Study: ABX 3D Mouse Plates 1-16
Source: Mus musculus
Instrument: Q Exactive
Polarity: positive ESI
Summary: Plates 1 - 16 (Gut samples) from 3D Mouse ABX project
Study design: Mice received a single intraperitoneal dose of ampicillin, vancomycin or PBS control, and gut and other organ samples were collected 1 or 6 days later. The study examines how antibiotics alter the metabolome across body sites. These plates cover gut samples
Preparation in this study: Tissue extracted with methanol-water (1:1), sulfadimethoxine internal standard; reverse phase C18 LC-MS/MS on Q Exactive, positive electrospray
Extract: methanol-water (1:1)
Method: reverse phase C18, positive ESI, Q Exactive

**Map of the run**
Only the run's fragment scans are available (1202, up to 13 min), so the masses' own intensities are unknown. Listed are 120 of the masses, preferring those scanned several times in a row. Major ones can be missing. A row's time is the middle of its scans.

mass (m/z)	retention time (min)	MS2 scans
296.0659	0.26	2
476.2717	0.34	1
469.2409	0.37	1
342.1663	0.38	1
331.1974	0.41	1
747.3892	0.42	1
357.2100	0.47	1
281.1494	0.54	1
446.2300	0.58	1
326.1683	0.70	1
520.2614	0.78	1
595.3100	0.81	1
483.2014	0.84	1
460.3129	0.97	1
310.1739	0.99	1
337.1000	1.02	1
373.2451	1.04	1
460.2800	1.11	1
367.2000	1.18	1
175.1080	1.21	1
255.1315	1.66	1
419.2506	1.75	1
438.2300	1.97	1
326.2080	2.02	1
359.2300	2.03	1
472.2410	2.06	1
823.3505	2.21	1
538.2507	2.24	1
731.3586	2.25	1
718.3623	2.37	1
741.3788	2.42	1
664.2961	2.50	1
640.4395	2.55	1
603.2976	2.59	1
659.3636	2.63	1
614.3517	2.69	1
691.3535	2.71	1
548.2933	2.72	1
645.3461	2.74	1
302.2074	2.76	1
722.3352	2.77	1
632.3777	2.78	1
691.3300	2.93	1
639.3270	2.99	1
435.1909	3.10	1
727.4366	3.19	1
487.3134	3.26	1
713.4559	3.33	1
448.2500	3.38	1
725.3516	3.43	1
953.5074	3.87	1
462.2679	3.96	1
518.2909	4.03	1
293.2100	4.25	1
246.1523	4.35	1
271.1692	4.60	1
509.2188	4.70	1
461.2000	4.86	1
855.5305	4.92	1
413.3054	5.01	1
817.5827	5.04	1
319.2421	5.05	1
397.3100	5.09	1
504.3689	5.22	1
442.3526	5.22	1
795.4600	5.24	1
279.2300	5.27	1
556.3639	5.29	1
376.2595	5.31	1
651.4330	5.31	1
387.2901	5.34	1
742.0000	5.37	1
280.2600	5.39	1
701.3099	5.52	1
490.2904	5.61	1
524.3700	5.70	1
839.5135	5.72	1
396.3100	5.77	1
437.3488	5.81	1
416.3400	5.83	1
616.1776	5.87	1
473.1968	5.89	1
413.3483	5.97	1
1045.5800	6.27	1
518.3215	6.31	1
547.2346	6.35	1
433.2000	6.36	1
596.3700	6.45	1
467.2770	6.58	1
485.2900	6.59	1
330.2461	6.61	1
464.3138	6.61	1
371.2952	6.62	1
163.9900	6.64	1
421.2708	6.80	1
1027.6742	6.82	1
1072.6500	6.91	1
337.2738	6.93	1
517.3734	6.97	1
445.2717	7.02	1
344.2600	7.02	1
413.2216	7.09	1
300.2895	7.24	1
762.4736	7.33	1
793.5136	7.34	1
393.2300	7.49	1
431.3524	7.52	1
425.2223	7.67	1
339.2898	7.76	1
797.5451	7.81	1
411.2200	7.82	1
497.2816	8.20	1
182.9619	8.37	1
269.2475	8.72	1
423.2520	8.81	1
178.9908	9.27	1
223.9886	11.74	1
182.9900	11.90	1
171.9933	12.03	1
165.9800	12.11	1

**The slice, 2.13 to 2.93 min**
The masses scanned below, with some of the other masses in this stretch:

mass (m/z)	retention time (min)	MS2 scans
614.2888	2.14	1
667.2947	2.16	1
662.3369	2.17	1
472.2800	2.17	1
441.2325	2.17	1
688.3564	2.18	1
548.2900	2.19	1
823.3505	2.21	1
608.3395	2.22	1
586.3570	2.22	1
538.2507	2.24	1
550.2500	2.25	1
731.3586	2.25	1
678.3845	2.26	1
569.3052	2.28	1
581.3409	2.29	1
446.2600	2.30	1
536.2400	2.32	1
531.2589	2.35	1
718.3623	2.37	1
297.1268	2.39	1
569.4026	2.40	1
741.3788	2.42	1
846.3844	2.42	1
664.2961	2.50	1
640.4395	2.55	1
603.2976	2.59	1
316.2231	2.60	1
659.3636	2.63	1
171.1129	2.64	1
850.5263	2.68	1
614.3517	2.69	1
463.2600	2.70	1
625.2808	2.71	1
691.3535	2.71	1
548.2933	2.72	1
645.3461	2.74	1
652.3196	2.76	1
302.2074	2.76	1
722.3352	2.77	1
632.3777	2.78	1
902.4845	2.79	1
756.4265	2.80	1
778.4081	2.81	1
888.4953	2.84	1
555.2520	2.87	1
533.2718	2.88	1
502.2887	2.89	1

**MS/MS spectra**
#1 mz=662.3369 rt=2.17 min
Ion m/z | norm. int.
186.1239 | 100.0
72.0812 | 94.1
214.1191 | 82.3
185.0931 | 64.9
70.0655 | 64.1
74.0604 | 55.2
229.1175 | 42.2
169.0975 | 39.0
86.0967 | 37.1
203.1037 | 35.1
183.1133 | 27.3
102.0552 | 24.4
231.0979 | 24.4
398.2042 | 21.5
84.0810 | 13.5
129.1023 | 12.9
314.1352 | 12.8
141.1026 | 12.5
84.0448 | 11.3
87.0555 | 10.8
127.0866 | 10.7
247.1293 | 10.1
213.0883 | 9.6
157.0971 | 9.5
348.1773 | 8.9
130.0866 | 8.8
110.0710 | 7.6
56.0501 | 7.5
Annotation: Ion C27H48N7O12+, likely [M+H]+ of C27H47N7O12; structure open. Confidence 0.89.
Peak formulas, by exact mass: 56.0501 C3H6N+; 70.0655 C4H8N+; 72.0812 C4H10N+; 74.0604 C3H8NO+; 84.0448 C4H6NO+; 84.0810 C5H10N+; 86.0967 C5H12N+; 87.0555 C3H7N2O+; 102.0552 C4H8NO2+; 110.0710 C5H8N3+; 127.0866 C6H11N2O+; 130.0866 C6H12NO2+; 141.1026 C7H13N2O+; 157.0971 C7H13N2O2+; 169.0975 C8H13N2O2+; 183.1133 C9H15N2O2+; 185.0931 C8H13N2O3+; 186.1239 C8H16N3O2+; 214.1191 C9H16N3O3+; 229.1175 C8H15N5O3+•; 231.0979 C9H15N2O5+; 247.1293 C10H19N2O5+
Structure candidates for C27H47N7O12 [M+H]+, most likely first: CC(C)C(NC(=O)C(CCC(=O)O)NC(=O)C(NC(=O)C(NC(=O)C(NC(=O)C(N)CC(N)=O)C(C)C)C(C)O)C(C)O)C(=O)O (in silico): 0.20; something else: 0.80

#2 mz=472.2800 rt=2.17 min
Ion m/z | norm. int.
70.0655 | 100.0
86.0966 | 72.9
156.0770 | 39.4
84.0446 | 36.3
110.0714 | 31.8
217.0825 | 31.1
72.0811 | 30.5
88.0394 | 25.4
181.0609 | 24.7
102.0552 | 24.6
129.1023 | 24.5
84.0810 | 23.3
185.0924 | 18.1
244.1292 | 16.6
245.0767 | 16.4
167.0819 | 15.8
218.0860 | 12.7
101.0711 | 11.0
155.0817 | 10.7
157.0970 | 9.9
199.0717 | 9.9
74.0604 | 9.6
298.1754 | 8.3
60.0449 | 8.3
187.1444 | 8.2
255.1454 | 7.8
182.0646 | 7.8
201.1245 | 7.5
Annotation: Fragments with one fitting formula: 167.0819 C8H11N2O2+, 156.0770 C6H10N3O2+, 155.0817 C7H11N2O2+, 110.0714 C5H8N3+, 102.0552 C4H8NO2+, 101.0711 C4H9N2O+, 88.0394 C3H6NO2+, 86.0966 C5H12N+, 84.0810 C5H10N+, 84.0446 C4H6NO+, 74.0604 C3H8NO+, 72.0811 C4H10N+, 70.0655 C4H8N+, 60.0449 C2H6NO+. Formula candidates: C26H38N3O5+ 0.20.

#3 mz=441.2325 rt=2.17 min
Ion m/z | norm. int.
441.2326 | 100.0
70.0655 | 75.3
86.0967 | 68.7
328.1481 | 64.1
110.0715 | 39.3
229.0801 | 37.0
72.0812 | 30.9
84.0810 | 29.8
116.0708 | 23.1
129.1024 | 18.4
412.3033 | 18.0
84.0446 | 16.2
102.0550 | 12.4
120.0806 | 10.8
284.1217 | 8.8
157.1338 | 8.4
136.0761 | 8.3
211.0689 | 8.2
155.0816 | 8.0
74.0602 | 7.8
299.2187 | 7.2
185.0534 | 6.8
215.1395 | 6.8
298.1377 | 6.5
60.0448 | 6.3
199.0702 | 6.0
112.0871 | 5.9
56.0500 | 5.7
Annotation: Best ion formula, uncertain: C18H34N4NaO7+. Confidence 0.51.
Peak formulas, by exact mass: 56.0500 C3H6N+; 60.0448 C2H6NO+; 70.0655 C4H8N+; 72.0812 C4H10N+; 74.0602 C3H8NO+; 84.0446 C4H6NO+; 84.0810 C5H10N+; 86.0967 C5H12N+; 102.0550 C4H8NO2+; 110.0715 C5H8N3+; 112.0871 C5H10N3+; 116.0708 C5H10NO2+; 120.0806 C8H10N+; 136.0761 C8H10NO+; 155.0816 C7H11N2O2+; 157.1338 C8H17N2O+; 185.0534 C5H10N2NaO4+; 199.0702 C6H12N2NaO4+; 211.0689 C7H12N2NaO4+; 215.1395 C10H19N2O3+; 229.0801 C7H14N2NaO5+; 284.1217 C10H19N3NaO5+; 298.1377 C11H21N3NaO5+; 299.2187 C15H32NaO4+; 328.1481 C12H23N3NaO6+; 441.2326 precursor

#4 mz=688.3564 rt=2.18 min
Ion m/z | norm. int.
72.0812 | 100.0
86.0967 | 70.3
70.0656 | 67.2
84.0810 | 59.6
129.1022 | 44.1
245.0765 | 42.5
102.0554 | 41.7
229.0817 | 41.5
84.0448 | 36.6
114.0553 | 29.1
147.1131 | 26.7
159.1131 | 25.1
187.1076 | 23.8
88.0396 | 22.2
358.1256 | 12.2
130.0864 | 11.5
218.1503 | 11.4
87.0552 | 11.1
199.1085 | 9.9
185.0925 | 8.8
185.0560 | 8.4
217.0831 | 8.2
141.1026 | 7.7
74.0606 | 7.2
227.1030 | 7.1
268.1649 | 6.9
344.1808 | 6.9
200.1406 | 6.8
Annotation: Fragments with one fitting formula: 159.1131 C7H15N2O2+, 147.1131 C6H15N2O2+, 141.1026 C7H13N2O+, 130.0864 C6H12NO2+, 114.0553 C5H8NO2+, 102.0554 C4H8NO2+, 88.0396 C3H6NO2+, 87.0552 C3H7N2O+, 86.0967 C5H12N+, 84.0810 C5H10N+, 84.0448 C4H6NO+, 74.0606 C3H8NO+, 72.0812 C4H10N+, 70.0656 C4H8N+.

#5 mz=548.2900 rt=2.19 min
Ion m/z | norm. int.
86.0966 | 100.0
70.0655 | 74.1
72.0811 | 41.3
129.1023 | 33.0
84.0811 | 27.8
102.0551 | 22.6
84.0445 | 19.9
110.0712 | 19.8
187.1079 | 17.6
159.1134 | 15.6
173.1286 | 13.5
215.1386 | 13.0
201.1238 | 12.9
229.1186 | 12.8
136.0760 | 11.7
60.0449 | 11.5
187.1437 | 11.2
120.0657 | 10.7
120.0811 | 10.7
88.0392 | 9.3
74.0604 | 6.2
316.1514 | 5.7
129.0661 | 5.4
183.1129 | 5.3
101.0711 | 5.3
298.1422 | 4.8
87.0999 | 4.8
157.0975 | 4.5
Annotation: Ion C23H42N5O10+, likely [M+H]+ of C23H41N5O10; structure open. Confidence 0.88. Likely class: Carboxylic acids and derivatives. A better scan would help confirm this.
Peak formulas, by exact mass: 60.0449 C2H6NO+; 70.0655 C4H8N+; 72.0811 C4H10N+; 74.0604 C3H8NO+; 84.0445 C4H6NO+; 84.0811 C5H10N+; 86.0966 C5H12N+; 88.0392 C3H6NO2+; 101.0711 C4H9N2O+; 102.0551 C4H8NO2+; 110.0712 C5H8N3+; 120.0657 C4H10NO3+; 120.0811 C8H10N+; 129.0661 C5H9N2O2+; 136.0760 C8H10NO+; 157.0975 C7H13N2O2+; 159.1134 C7H15N2O2+; 173.1286 C8H17N2O2+; 183.1129 C9H15N2O2+; 187.1079 C8H15N2O3+; 187.1437 C9H19N2O2+; 201.1238 C9H17N2O3+; 215.1386 C10H19N2O3+; 229.1186 C10H17N2O4+; 316.1514 C13H22N3O6+
Structure candidates for C23H41N5O10 [M+H]+, most likely first: CC(C)CC(NC(=O)C(NC(=O)C(N)CO)C(C)C)C(=O)NC(CCC(=O)O)C(=O)NC(C(=O)O)C(C)O (in silico): 0.10; something else: 0.90

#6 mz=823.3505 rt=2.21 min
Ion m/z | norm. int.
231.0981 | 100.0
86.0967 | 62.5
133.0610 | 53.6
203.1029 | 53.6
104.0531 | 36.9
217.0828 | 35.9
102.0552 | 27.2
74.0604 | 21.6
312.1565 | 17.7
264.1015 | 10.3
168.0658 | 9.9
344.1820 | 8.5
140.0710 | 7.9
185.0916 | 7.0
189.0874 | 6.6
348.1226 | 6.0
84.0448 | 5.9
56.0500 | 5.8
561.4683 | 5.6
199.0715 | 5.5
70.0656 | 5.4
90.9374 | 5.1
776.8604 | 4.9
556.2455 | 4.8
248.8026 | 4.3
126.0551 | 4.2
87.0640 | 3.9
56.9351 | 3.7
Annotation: Ion C32H55N8O15S+, likely [M+H]+ of C32H54N8O15S; structure open. Confidence 0.89. Likely class: Carboxylic acids and derivatives.
Peak formulas, by exact mass: 56.0500 C3H6N+; 70.0656 C4H8N+; 74.0604 C3H8NO+; 84.0448 C4H6NO+; 86.0967 C5H12N+; 102.0552 C4H8NO2+; 104.0531 C4H10NS+; 126.0551 C6H8NO2+; 133.0610 C4H9N2O3+; 140.0710 C7H10NO2+; 185.0916 C8H13N2O3+; 189.0874 C7H13N2O4+; 203.1029 C8H15N2O4+

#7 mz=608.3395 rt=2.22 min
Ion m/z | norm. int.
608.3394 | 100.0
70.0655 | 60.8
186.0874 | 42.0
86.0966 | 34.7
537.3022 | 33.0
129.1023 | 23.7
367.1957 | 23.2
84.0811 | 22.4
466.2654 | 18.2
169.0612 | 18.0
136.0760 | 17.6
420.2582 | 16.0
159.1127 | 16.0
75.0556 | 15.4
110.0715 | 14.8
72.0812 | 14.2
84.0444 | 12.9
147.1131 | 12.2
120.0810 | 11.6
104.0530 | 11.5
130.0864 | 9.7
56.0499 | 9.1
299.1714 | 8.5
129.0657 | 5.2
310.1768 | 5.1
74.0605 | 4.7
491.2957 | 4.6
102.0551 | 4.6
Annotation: Ion C28H46N7O8+, likely [M+H]+ of C28H45N7O8; structure open. Confidence 0.76.
Peak formulas, by exact mass: 56.0499 C3H6N+; 70.0655 C4H8N+; 72.0812 C4H10N+; 74.0605 C3H8NO+; 75.0556 C2H7N2O+; 84.0444 C4H6NO+; 84.0811 C5H10N+; 86.0966 C5H12N+; 102.0551 C4H8NO2+; 110.0715 C5H8N3+; 120.0810 C8H10N+; 129.0657 C5H9N2O2+; 130.0864 C6H12NO2+; 136.0760 C8H10NO+; 147.1131 C6H15N2O2+; 159.1127 C7H15N2O2+; 169.0612 C7H9N2O3+; 186.0874 C7H12N3O3+; 466.2654 C22H36N5O6+; 537.3022 C25H41N6O7+ (C3H5NO lost); 608.3394 precursor
Structure candidates for C28H45N7O8 [M+H]+, most likely first: CC(C)CC(NC(=O)C(CCC(N)=O)NC(=O)CN)C(=O)NC(Cc1ccc(O)cc1)C(=O)NC(CCCCN)C(=O)O (in silico): 0.07; CCC(C)C(NC(=O)C(CCC(N)=O)NC(=O)CN)C(=O)NC(Cc1ccc(O)cc1)C(=O)NC(CCCCN)C(=O)O (in silico): 0.03; something else: 0.90

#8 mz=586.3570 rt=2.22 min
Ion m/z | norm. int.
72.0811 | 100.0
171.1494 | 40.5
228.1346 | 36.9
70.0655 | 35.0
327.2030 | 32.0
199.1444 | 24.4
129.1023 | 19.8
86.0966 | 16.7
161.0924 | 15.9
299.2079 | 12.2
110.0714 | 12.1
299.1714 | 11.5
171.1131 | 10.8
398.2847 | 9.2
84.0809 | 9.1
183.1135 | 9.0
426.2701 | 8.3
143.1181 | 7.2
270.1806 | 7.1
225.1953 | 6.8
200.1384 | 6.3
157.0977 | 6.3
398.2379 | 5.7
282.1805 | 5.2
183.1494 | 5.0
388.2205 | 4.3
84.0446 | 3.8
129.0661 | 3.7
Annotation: Ion C26H48N7O8+, likely [M+H]+ of C26H47N7O8; structure open. Confidence 0.71.
Peak formulas, by exact mass: 70.0655 C4H8N+; 72.0811 C4H10N+; 84.0809 C5H10N+; 86.0966 C5H12N+; 110.0714 C5H8N3+; 143.1181 C7H15N2O+; 157.0977 C7H13N2O2+; 161.0924 C6H13N2O3+; 171.1131 C8H15N2O2+; 171.1494 C9H19N2O+; 183.1135 C9H15N2O2+; 183.1494 C10H19N2O+; 199.1444 C10H19N2O2+; 228.1346 C10H18N3O3+; 299.2079 C14H27N4O3+; 388.2205 C16H30N5O6+; 426.2701 C20H36N5O5+

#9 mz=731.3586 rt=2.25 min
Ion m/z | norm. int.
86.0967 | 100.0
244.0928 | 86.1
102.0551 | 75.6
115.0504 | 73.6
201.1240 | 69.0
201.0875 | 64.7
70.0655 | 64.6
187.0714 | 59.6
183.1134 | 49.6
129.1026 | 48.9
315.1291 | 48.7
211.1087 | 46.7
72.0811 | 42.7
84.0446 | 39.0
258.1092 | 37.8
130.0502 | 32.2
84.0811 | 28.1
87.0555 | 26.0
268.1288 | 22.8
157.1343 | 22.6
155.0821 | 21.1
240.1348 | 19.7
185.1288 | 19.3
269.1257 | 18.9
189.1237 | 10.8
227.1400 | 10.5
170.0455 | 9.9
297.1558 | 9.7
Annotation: Ion C30H51N8O13+, likely [M+H]+ of C30H50N8O13; structure open. Confidence 0.84. Likely class: Polypeptides.
Peak formulas, by exact mass: 70.0655 C4H8N+; 72.0811 C4H10N+; 84.0446 C4H6NO+; 84.0811 C5H10N+; 86.0967 C5H12N+; 87.0555 C3H7N2O+; 102.0551 C4H8NO2+; 115.0504 C4H7N2O2+; 130.0502 C5H8NO3+; 155.0821 C7H11N2O2+; 157.1343 C8H17N2O+; 183.1134 C9H15N2O2+; 185.1288 C9H17N2O2+; 187.0714 C7H11N2O4+; 189.1237 C8H17N2O3+; 201.0875 C8H13N2O4+; 201.1240 C9H17N2O3+; 211.1087 C10H15N2O3+; 227.1400 C11H19N2O3+; 240.1348 C11H18N3O3+; 244.0928 C9H14N3O5+; 268.1288 C12H18N3O4+

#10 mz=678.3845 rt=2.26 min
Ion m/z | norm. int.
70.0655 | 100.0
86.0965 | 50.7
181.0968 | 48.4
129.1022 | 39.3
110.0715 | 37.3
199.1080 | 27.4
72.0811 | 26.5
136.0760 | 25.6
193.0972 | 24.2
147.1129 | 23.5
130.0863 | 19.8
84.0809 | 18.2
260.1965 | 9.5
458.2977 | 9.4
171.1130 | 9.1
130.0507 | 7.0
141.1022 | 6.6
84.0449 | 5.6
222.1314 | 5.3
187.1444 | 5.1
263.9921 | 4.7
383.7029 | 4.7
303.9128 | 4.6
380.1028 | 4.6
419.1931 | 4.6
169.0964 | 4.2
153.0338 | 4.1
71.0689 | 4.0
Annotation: Fragments with one fitting formula: 171.1130 C8H15N2O2+, 147.1129 C6H15N2O2+, 136.0760 C8H10NO+, 130.0863 C6H12NO2+, 130.0507 C5H8NO3+, 110.0715 C5H8N3+, 86.0965 C5H12N+, 84.0809 C5H10N+, 84.0449 C4H6NO+, 72.0811 C4H10N+, 70.0655 C4H8N+.

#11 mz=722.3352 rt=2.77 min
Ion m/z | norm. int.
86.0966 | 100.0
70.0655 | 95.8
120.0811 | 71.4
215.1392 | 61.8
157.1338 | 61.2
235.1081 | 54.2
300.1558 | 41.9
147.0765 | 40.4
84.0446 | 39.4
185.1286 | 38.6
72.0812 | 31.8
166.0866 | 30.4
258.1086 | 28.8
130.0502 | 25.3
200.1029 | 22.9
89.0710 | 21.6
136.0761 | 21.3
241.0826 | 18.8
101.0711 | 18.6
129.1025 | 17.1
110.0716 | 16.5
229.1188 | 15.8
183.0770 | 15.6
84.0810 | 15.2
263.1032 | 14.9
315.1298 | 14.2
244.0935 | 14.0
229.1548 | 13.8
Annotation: Ion C32H48N7O12+, likely [M+H]+ of C32H47N7O12; structure open. Confidence 0.82.
Peak formulas, by exact mass: 70.0655 C4H8N+; 72.0812 C4H10N+; 84.0446 C4H6NO+; 84.0810 C5H10N+; 86.0966 C5H12N+; 89.0710 C3H9N2O+; 101.0711 C4H9N2O+; 110.0716 C5H8N3+; 120.0811 C8H10N+; 130.0502 C5H8NO3+; 136.0761 C8H10NO+; 147.0765 C5H11N2O3+; 157.1338 C8H17N2O+; 166.0866 C9H12NO2+; 183.0770 C8H11N2O3+; 185.1286 C9H17N2O2+; 200.1029 C8H14N3O3+; 215.1392 C10H19N2O3+; 229.1188 C10H17N2O4+; 229.1548 C11H21N2O3+; 235.1081 C12H15N2O3+; 258.1086 C10H16N3O5+

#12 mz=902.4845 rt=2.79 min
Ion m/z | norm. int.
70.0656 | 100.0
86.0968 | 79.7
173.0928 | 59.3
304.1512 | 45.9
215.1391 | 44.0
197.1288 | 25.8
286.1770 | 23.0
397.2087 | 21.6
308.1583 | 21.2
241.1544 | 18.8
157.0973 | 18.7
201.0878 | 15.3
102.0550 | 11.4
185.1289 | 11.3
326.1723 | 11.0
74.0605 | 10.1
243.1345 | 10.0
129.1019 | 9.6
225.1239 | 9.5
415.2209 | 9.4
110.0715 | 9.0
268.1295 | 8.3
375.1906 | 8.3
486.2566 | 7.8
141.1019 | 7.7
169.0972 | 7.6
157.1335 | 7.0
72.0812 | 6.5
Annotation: Best ion formula, uncertain: C39H68N9O15+. Confidence 0.66.
Peak formulas, by exact mass: 70.0656 C4H8N+; 72.0812 C4H10N+; 74.0605 C3H8NO+; 86.0968 C5H12N+; 102.0550 C4H8NO2+; 110.0715 C5H8N3+; 141.1019 C7H13N2O+; 157.0973 C7H13N2O2+; 157.1335 C8H17N2O+; 169.0972 C8H13N2O2+; 173.0928 C7H13N2O3+; 185.1289 C9H17N2O2+; 197.1288 C10H17N2O2+; 215.1391 C10H19N2O3+; 225.1239 C11H17N2O3+; 241.1544 C12H21N2O3+; 243.1345 C11H19N2O4+; 268.1295 C12H18N3O4+; 308.1583 C11H18N9O2+

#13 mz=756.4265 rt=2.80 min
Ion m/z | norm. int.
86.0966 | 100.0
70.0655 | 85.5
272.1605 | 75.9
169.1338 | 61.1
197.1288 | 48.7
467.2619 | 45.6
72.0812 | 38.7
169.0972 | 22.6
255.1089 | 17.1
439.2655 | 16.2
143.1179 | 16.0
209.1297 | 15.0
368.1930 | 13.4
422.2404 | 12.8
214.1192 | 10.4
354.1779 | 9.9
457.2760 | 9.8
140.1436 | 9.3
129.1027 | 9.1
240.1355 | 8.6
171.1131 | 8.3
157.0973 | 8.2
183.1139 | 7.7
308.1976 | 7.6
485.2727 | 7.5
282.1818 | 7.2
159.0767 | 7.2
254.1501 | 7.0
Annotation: Fragments with one fitting formula: 171.1131 C8H15N2O2+, 169.1338 C9H17N2O+, 159.0767 C6H11N2O3+, 157.0973 C7H13N2O2+, 143.1179 C7H15N2O+, 140.1436 C9H18N+, 86.0966 C5H12N+, 72.0812 C4H10N+, 70.0655 C4H8N+.

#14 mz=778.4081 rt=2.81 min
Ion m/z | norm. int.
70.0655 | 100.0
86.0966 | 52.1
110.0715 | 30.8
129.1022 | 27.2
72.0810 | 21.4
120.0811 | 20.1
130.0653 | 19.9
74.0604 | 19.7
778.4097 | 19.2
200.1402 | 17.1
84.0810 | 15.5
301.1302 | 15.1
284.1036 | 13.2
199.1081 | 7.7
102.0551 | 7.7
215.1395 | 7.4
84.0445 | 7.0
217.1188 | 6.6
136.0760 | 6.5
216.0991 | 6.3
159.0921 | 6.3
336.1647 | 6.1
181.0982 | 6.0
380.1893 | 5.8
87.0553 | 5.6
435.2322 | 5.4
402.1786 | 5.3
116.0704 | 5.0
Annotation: Best ion formula, uncertain: C35H56N9O11+. This ion alone may not settle the call. Confidence 0.51.
Peak formulas, by exact mass: 70.0655 C4H8N+; 72.0810 C4H10N+; 74.0604 C3H8NO+; 84.0445 C4H6NO+; 84.0810 C5H10N+; 86.0966 C5H12N+; 87.0553 C3H7N2O+; 102.0551 C4H8NO2+; 110.0715 C5H8N3+; 116.0704 C5H10NO2+; 120.0811 C8H10N+; 130.0653 C9H8N+; 136.0760 C8H10NO+; 159.0921 C10H11N2+; 181.0982 C9H13N2O2+; 199.1081 C9H15N2O3+; 200.1402 C9H18N3O2+; 215.1395 C10H19N2O3+; 217.1188 C9H17N2O4+; 284.1036 C15H14N3O3+; 301.1302 C15H17N4O3+; 380.1893 C12H26N7O7+; 778.4097 precursor

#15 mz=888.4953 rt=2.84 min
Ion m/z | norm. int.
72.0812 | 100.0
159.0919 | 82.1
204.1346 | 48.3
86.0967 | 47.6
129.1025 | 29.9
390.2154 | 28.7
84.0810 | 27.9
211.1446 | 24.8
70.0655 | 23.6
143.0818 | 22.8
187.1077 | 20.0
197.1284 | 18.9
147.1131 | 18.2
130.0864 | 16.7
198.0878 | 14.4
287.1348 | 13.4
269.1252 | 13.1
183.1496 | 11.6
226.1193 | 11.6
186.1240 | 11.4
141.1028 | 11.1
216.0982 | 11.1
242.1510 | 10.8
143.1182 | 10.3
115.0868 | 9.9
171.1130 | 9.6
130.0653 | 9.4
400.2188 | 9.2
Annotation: Best ion formula, uncertain: C41H66N11O11+. Confidence 0.65.
Peak formulas, by exact mass: 70.0655 C4H8N+; 72.0812 C4H10N+; 84.0810 C5H10N+; 86.0967 C5H12N+; 115.0868 C5H11N2O+; 130.0653 C9H8N+; 130.0864 C6H12NO2+; 141.1028 C7H13N2O+; 143.0818 C6H11N2O2+; 143.1182 C7H15N2O+; 147.1131 C6H15N2O2+; 159.0919 C10H11N2+; 171.1130 C8H15N2O2+; 183.1496 C10H19N2O+; 186.1240 C8H16N3O2+; 187.1077 C8H15N2O3+; 197.1284 C10H17N2O2+; 198.0878 C8H12N3O3+; 204.1346 C8H18N3O3+; 211.1446 C11H19N2O2+; 216.0982 C8H14N3O4+; 226.1193 C10H16N3O3+; 242.1510 C11H20N3O3+

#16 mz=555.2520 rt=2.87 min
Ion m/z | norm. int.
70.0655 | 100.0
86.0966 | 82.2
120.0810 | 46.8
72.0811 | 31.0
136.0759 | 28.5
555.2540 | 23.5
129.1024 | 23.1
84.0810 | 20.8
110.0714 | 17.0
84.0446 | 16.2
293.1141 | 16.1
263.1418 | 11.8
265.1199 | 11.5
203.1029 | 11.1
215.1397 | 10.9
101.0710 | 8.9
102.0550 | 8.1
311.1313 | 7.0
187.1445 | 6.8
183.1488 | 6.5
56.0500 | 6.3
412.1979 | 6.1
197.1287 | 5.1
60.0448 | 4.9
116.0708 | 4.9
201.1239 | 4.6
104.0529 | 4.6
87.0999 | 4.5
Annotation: Fragments with one fitting formula: 136.0759 C8H10NO+, 120.0810 C8H10N+, 110.0714 C5H8N3+, 102.0550 C4H8NO2+, 101.0710 C4H9N2O+, 86.0966 C5H12N+, 84.0810 C5H10N+, 84.0446 C4H6NO+, 72.0811 C4H10N+, 70.0655 C4H8N+, 56.0500 C3H6N+. Formula candidates: C21H39N4O13+ 0.18.

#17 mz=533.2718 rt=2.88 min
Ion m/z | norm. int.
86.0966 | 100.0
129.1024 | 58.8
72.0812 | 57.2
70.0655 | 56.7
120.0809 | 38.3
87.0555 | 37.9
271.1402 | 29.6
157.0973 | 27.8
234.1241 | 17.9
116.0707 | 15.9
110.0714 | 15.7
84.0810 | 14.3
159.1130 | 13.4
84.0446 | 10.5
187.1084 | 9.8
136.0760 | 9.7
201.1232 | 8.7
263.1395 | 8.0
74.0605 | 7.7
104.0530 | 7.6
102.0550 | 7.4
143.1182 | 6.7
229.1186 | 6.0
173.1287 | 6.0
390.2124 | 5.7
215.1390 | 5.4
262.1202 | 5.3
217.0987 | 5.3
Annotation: [M+H]+ of C25H36N6O7; a weak lead is CC(C)C(NC(=O)CN)C(=O)NC(CC(N)=O)C(=O)NC(Cc1ccccc1)C(=O)N1CCCC1C(=O)O or something close to it. Confidence 0.56.
Peak formulas, by exact mass: 70.0655 C4H8N+; 72.0812 C4H10N+; 74.0605 C3H8NO+; 84.0446 C4H6NO+; 84.0810 C5H10N+; 86.0966 C5H12N+; 87.0555 C3H7N2O+; 102.0550 C4H8NO2+; 110.0714 C5H8N3+; 116.0707 C5H10NO2+; 120.0809 C8H10N+; 136.0760 C8H10NO+; 143.1182 C7H15N2O+; 157.0973 C7H13N2O2+; 159.1130 C7H15N2O2+; 173.1287 C8H17N2O2+; 187.1084 C8H15N2O3+; 201.1232 C9H17N2O3+; 215.1390 C10H19N2O3+; 229.1186 C10H17N2O4+; 234.1241 C12H16N3O2+; 263.1395 C14H19N2O3+; 271.1402 C11H19N4O4+; 390.2124 C19H28N5O4+

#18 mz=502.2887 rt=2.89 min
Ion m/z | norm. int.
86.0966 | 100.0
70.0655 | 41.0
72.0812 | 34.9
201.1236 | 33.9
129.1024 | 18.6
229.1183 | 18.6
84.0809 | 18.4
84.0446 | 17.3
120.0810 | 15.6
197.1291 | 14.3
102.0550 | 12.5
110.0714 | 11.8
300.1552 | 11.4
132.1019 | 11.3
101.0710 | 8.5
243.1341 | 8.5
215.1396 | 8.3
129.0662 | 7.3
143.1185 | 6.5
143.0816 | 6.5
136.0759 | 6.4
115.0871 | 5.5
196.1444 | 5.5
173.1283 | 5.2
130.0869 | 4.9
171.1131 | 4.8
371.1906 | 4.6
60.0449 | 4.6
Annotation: Best ion formula, uncertain: C22H40N5O8+. Confidence 0.68.
Peak formulas, by exact mass: 60.0449 C2H6NO+; 70.0655 C4H8N+; 72.0812 C4H10N+; 84.0446 C4H6NO+; 84.0809 C5H10N+; 86.0966 C5H12N+; 101.0710 C4H9N2O+; 102.0550 C4H8NO2+; 110.0714 C5H8N3+; 115.0871 C5H11N2O+; 120.0810 C8H10N+; 129.0662 C5H9N2O2+; 130.0869 C6H12NO2+; 132.1019 C6H14NO2+; 136.0759 C8H10NO+; 143.0816 C6H11N2O2+; 143.1185 C7H15N2O+; 171.1131 C8H15N2O2+; 173.1283 C8H17N2O2+; 196.1444 C10H18N3O+; 197.1291 C10H17N2O2+; 201.1236 C9H17N2O3+; 215.1396 C10H19N2O3+; 229.1183 C10H17N2O4+; 243.1341 C11H19N2O4+; 300.1552 C13H22N3O5+

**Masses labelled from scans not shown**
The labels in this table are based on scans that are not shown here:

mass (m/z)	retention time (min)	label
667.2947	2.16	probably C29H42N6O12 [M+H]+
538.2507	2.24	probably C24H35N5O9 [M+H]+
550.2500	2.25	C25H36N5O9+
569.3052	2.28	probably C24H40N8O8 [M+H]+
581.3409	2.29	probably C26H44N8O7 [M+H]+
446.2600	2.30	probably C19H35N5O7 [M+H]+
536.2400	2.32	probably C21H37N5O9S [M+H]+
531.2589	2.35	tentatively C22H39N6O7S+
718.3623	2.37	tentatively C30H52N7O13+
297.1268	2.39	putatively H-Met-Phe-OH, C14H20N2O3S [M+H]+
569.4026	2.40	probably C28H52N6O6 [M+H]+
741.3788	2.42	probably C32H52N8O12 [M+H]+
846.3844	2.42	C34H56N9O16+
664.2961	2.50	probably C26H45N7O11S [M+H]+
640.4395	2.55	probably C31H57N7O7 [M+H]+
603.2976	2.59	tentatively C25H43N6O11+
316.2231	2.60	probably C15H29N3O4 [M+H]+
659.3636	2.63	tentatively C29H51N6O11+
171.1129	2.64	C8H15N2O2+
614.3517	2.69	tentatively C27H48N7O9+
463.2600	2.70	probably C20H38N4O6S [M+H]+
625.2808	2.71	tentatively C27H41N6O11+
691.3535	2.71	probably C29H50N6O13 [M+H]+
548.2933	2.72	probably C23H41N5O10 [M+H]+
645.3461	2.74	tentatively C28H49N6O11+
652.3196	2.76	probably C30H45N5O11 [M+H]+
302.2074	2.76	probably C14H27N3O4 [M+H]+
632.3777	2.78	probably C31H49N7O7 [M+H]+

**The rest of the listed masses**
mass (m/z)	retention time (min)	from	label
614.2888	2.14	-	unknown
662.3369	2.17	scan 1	probably C27H47N7O12 [M+H]+
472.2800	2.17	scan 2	unknown
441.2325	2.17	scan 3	tentatively C18H34N4NaO7+
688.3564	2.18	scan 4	unknown
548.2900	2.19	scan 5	probably C23H41N5O10 [M+H]+
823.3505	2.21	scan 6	probably C32H54N8O15S [M+H]+
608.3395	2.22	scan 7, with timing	probably C28H45N7O8 [M+H]+, though it may just be [M+Na]+ of the molecule that gives 586.3570 (C26H47N7O8)
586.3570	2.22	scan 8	probably C26H47N7O8 [M+H]+
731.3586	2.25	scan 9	probably C30H50N8O13 [M+H]+
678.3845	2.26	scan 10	unknown
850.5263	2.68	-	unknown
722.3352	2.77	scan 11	probably C32H47N7O12 [M+H]+
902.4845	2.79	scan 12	tentatively C39H68N9O15+
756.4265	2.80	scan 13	unknown
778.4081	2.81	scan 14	tentatively C35H56N9O11+
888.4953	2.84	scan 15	tentatively C41H66N11O11+
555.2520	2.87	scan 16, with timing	probably [M+Na]+ of the molecule that gives 533.2718 (C25H36N6O7)
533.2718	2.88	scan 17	tentatively CC(C)C(NC(=O)CN)C(=O)NC(CC(N)=O)C(=O)NC(Cc1ccccc1)C(=O)N1CCCC1C(=O)O or an isomer, C25H36N6O7 [M+H]+
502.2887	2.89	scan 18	tentatively C22H40N5O8+

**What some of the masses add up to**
- At 2.88 min, 2 masses probably come from one molecule, tentatively CC(C)C(NC(=O)CN)C(=O)NC(CC(N)=O)C(=O)NC(Cc1ccccc1)C(=O)N1CCCC1C(=O)O or an isomer (C25H36N6O7): 533.2718 [M+H]+ and 555.2520 [M+Na]+.